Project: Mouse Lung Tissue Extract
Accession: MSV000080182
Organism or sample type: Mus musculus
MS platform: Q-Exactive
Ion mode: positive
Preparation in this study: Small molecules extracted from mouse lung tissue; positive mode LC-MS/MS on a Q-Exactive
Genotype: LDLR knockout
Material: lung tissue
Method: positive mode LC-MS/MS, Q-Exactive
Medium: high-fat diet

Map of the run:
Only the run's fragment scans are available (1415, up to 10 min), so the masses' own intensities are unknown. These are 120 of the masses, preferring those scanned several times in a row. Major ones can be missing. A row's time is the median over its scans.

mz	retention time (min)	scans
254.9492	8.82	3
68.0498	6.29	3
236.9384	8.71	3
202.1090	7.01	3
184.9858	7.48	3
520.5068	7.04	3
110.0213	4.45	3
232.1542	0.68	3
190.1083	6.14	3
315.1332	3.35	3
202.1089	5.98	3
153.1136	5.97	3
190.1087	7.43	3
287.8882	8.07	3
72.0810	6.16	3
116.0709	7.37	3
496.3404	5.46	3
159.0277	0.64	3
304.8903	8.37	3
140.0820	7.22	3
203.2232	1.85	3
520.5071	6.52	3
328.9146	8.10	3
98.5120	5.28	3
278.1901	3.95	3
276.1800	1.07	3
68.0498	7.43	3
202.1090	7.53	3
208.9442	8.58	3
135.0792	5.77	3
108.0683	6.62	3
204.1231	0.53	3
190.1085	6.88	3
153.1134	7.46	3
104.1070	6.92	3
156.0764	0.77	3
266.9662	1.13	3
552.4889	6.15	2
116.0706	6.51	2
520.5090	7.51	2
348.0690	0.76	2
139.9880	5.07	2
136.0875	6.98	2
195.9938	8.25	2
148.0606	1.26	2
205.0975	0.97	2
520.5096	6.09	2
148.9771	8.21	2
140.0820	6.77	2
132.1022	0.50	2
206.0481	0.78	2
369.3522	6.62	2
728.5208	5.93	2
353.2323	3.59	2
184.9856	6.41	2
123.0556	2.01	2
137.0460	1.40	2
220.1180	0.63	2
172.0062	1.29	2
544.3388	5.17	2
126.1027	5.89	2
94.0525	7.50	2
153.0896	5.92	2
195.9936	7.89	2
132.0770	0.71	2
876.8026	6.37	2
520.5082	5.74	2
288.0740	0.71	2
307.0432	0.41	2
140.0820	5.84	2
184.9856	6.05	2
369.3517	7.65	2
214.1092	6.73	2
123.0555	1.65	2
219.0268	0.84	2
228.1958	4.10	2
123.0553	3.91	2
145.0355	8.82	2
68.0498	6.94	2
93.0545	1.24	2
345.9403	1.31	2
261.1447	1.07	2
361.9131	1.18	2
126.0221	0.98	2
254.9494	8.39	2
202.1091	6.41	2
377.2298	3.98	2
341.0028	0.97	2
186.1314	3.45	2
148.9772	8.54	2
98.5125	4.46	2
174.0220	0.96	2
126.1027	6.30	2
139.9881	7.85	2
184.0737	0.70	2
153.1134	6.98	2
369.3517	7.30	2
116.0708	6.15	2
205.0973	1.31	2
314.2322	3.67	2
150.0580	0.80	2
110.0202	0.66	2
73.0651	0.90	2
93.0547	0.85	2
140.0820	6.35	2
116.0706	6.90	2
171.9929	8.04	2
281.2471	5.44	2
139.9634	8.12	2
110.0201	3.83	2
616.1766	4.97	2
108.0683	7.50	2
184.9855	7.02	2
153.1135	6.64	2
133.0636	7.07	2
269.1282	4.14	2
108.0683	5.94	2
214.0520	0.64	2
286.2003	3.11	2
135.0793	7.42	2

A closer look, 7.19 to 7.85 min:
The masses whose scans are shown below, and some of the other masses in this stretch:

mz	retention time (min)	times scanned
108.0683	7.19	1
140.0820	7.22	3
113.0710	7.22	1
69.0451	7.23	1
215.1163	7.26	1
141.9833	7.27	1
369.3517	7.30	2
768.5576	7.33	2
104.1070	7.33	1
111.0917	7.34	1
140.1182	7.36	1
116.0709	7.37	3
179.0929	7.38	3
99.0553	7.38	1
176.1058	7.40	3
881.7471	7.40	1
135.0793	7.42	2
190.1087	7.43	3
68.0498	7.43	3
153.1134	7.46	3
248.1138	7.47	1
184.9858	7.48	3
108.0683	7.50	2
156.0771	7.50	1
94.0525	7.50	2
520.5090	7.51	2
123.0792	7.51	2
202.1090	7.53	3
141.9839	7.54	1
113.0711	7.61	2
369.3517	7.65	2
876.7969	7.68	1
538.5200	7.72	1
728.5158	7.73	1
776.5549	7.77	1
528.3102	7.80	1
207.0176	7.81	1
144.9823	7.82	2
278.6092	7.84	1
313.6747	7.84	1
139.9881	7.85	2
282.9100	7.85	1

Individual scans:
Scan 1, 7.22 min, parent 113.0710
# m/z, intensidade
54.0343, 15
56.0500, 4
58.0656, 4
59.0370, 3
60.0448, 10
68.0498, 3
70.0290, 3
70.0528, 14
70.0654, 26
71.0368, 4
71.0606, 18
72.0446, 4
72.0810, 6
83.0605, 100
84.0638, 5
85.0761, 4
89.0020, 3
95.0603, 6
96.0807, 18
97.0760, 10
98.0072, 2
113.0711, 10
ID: Likely formula C5H8N2O ([M+H]+, ion C5H9N2O+).
Assigned peaks: 113.0711 C5H9N2O+ precursor; 95.0603 C5H7N2+ loss of H2O; 85.0761 C4H9N2+ loss of CO; 83.0605 C4H7N2+ loss of CH2O; 71.0606 C3H7N2+ loss of C2H2O; 70.0654 C4H8N+ loss of HNCO; 60.0448 C2H6NO+ loss of C3H3N; 58.0656 C3H8N+ loss of C2HNO; 56.0500 C3H6N+ loss of C2H3NO; 54.0343 C3H4N+ loss of C2H5NO

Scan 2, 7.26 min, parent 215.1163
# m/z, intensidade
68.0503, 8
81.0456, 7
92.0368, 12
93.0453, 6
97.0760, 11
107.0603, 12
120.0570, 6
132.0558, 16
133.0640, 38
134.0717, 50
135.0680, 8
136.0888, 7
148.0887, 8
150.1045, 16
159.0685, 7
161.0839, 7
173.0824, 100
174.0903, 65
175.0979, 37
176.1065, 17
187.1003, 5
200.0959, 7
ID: Low-mass fragments fit 107.0603 C6H7N2+, 97.0760 C5H9N2+, 81.0456 C4H5N2+, 68.0503 C4H6N+.

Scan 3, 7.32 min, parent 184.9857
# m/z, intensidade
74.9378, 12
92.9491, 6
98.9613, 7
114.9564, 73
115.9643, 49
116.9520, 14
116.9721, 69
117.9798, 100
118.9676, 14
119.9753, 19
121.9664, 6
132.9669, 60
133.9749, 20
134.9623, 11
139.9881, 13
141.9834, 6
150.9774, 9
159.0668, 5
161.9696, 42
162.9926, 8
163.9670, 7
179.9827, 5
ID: Likely inorganic or metal-containing ion.

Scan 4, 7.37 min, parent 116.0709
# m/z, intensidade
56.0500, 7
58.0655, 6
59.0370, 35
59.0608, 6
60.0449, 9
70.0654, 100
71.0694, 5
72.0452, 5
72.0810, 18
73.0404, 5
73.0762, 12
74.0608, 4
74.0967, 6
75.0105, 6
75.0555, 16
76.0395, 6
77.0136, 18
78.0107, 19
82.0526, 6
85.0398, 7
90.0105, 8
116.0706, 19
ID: Likely Proline, O=C(O)C1CCCN1 (C5H9NO2, [M+H]+).
Ranked candidates for C5H9NO2 [M+H]+: Proline, O=C(O)C1CCCN1 0.71; 2-(prop-1-enylamino)acetic acid, CC=CNCC(=O)O 0.05; something else 0.24
Assigned peaks: 116.0706 C5H10NO2+ precursor; 76.0395 C2H6NO2+ loss of C3H4; 74.0608 C3H8NO+ loss of C2H2O; 72.0810 C4H10N+ loss of CO2; 72.0452 C3H6NO+ loss of C2H4O; 70.0654 C4H8N+ pyrrolinium (proline/pyrrolidine immonium); 60.0449 C2H6NO+ loss of C3H4O; 58.0655 C3H8N+ loss of C2H2O2; 56.0500 C3H6N+ loss of C2H4O2

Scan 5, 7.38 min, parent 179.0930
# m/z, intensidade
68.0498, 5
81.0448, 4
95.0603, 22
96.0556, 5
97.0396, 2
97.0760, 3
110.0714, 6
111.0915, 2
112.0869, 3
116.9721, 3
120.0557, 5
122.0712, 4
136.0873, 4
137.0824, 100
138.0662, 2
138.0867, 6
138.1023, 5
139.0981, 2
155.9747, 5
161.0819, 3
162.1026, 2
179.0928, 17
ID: Likely formula C8H10N4O ([M+H]+, ion C8H11N4O+).
Assigned peaks: 179.0928 C8H11N4O+ precursor; 137.0824 C6H9N4+ loss of C2H2O; 136.0873 C7H10N3+ loss of HNCO; 122.0712 C6H8N3+ loss of C2H3NO; 120.0557 C6H6N3+ loss of C2H5NO; 110.0714 C5H8N3+ loss of C3H3NO; 96.0556 C4H6N3+ loss of C4H5NO; 95.0603 C5H7N2+ loss of C3H4N2O; 68.0498 C4H6N+

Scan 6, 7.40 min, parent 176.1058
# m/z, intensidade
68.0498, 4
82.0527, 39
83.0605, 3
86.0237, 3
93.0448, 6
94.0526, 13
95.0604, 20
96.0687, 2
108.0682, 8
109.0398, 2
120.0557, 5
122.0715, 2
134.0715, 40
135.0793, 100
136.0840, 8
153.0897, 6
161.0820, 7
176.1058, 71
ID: Not annotated.

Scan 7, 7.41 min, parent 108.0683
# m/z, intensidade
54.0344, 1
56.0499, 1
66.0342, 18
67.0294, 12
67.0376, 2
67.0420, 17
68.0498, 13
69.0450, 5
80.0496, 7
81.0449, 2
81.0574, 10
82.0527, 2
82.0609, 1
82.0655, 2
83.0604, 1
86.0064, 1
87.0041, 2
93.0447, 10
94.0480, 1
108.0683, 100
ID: Precursor loses HCN to 81.0574. Low-mass fragments fit 93.0447 C5H5N2+, 81.0449 C4H5N2+, 80.0496 C5H6N+, 69.0450 C3H5N2+, 68.0498 C4H6N+, 67.0294 C3H3N2+, 66.0342 C4H4N+.

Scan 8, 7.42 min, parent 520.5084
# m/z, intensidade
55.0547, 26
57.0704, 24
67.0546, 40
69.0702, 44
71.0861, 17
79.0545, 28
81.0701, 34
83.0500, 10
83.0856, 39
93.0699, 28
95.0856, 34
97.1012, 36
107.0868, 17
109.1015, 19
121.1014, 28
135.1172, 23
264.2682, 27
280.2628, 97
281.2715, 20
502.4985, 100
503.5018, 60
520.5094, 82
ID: Likely formula C34H67NO3 ([M+H-H2O]+, ion C34H66NO2+).
Assigned peaks: 520.5094 C34H66NO2+ precursor; 502.4985 C34H64NO+ loss of H2O; 280.2628 C18H34NO+; 264.2682 C18H34N+; 135.1172 C10H15+; 121.1014 C9H13+; 109.1015 C8H13+; 97.1012 C7H13+; 95.0856 C7H11+; 93.0699 C7H9+; 83.0856 C6H11+; 83.0500 C5H7O+; 81.0701 C6H9+; 79.0545 C6H7+; 71.0861 C5H11+; 69.0702 C5H9+; 67.0546 C5H7+; 57.0704 C4H9+; 55.0547 C4H7+

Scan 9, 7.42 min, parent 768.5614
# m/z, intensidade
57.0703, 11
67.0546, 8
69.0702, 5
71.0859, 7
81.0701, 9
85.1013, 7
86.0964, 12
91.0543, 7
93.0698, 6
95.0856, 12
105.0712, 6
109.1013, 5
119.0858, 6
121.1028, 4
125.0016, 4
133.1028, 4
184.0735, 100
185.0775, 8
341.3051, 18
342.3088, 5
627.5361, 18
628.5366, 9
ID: Low-mass fragments fit 119.0858 C9H11+, 109.1013 C8H13+, 95.0856 C7H11+, 93.0698 C7H9+, 91.0543 C7H7+, 86.0964 C5H12N+, 85.1013 C6H13+, 81.0701 C6H9+, 71.0859 C5H11+, 67.0546 C5H7+, 57.0703 C4H9+.

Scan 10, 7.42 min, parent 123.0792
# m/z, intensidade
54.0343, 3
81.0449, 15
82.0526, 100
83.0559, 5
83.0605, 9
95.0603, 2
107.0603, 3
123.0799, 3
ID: Low-mass fragments fit 83.0605 C4H7N2+, 81.0449 C4H5N2+.

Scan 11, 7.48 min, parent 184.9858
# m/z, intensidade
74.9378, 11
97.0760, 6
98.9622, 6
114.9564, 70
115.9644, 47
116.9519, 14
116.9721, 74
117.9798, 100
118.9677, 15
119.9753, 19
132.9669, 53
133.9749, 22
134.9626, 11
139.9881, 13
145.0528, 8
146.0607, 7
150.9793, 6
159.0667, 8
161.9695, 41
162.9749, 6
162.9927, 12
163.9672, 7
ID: Likely inorganic or metal-containing ion.

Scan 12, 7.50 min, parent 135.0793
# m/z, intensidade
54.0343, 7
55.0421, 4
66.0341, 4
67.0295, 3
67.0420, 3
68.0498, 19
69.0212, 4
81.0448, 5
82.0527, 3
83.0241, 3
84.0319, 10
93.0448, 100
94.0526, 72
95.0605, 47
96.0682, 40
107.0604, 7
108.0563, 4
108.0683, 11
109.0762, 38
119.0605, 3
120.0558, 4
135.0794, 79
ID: Precursor loses HCN to 108.0683. Low-mass fragments fit 107.0604 C6H7N2+, 95.0605 C5H7N2+, 93.0448 C5H5N2+, 68.0498 C4H6N+.

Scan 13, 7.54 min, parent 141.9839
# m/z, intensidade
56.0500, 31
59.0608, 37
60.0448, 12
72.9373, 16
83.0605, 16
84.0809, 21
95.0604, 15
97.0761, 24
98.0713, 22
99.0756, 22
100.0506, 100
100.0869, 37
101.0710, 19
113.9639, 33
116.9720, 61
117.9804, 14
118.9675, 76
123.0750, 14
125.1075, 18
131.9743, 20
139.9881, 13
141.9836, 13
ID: Likely inorganic or metal-containing ion. This scan alone may not settle the call.

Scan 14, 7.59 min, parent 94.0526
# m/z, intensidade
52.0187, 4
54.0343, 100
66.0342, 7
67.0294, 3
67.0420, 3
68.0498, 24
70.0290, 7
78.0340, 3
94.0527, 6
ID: Low-mass fragments fit 66.0342 C4H4N+, 54.0343 C3H4N+.

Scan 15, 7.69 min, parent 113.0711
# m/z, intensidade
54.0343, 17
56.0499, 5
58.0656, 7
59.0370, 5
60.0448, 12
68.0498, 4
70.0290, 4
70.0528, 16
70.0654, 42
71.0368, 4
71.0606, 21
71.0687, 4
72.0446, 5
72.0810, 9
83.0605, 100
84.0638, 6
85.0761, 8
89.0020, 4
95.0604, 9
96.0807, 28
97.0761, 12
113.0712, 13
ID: Likely formula C5H8N2O ([M+H]+, ion C5H9N2O+).
Assigned peaks: 113.0712 C5H9N2O+ precursor; 95.0604 C5H7N2+ loss of H2O; 85.0761 C4H9N2+ loss of CO; 83.0605 C4H7N2+ loss of CH2O; 72.0446 C3H6NO+ loss of C2H3N; 71.0606 C3H7N2+ loss of C2H2O; 70.0654 C4H8N+ loss of HNCO; 60.0448 C2H6NO+ loss of C3H3N; 58.0656 C3H8N+ loss of C2HNO; 56.0499 C3H6N+ loss of C2H3NO; 54.0343 C3H4N+ loss of C2H5NO

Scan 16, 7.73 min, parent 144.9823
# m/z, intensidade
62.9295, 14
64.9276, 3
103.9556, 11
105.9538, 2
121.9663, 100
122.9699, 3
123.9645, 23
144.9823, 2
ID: Likely inorganic or metal-containing ion.

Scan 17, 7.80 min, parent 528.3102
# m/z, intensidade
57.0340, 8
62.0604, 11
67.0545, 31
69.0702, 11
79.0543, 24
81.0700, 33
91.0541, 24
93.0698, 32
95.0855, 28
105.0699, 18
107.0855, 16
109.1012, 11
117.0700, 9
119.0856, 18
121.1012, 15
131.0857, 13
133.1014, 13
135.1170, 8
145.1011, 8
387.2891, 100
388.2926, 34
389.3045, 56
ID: Level 3: LPE 22:5 | C27H46NO7P | [M+H]+.
Assigned peaks: 389.3045 C25H41O3+; 387.2891 C25H39O3+; 145.1011 C11H13+; 135.1170 C10H15+; 133.1014 C10H13+; 131.0857 C10H11+; 121.1012 C9H13+; 119.0856 C9H11+; 117.0700 C9H9+; 109.1012 C8H13+; 107.0855 C8H11+; 105.0699 C8H9+; 95.0855 C7H11+; 93.0698 C7H9+; 91.0541 C7H7+; 81.0700 C6H9+; 79.0543 C6H7+; 69.0702 C5H9+; 67.0545 C5H7+; 62.0604 C2H8NO+; 57.0340 C3H5O+

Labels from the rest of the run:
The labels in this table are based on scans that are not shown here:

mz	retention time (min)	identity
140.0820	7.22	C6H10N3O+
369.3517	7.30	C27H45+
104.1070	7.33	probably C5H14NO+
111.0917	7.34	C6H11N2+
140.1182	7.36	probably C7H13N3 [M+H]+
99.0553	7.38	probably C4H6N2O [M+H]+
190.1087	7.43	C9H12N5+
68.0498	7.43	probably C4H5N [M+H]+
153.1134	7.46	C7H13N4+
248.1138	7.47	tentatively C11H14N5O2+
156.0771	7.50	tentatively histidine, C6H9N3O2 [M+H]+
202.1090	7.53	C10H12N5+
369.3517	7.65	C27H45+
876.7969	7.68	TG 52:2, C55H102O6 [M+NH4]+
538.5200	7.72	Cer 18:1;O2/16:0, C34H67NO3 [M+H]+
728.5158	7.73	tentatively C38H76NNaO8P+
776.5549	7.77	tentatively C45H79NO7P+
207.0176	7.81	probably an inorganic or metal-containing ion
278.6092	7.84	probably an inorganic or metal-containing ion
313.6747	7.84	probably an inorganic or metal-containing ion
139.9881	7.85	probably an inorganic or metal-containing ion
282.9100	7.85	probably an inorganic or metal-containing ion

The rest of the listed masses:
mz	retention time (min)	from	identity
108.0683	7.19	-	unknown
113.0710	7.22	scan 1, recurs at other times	probably C5H8N2O [M+H]+ (perhaps background, or a peak's tail)
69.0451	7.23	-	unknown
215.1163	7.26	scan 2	unknown
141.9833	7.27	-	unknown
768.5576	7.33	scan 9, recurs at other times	unknown (perhaps background, or a peak's tail)
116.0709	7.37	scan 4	likely Proline, C5H9NO2 [M+H]+
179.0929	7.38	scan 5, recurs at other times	probably C8H10N4O [M+H]+ (perhaps background, or a peak's tail)
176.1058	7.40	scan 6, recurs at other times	unknown (perhaps background, or a peak's tail)
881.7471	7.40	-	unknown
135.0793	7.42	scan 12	unknown
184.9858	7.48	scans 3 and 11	probably an inorganic or metal-containing ion
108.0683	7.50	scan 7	unknown
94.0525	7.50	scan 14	unknown
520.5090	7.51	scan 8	probably C34H67NO3 [M+H-H2O]+
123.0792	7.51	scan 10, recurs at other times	unknown (perhaps background, or a peak's tail)
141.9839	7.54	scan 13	probably an inorganic or metal-containing ion
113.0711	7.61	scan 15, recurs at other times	probably C5H8N2O [M+H]+ (perhaps background, or a peak's tail)
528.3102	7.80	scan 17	LPE 22:5, C27H46NO7P [M+H]+
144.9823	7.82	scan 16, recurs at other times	probably an inorganic or metal-containing ion (perhaps background, or a peak's tail)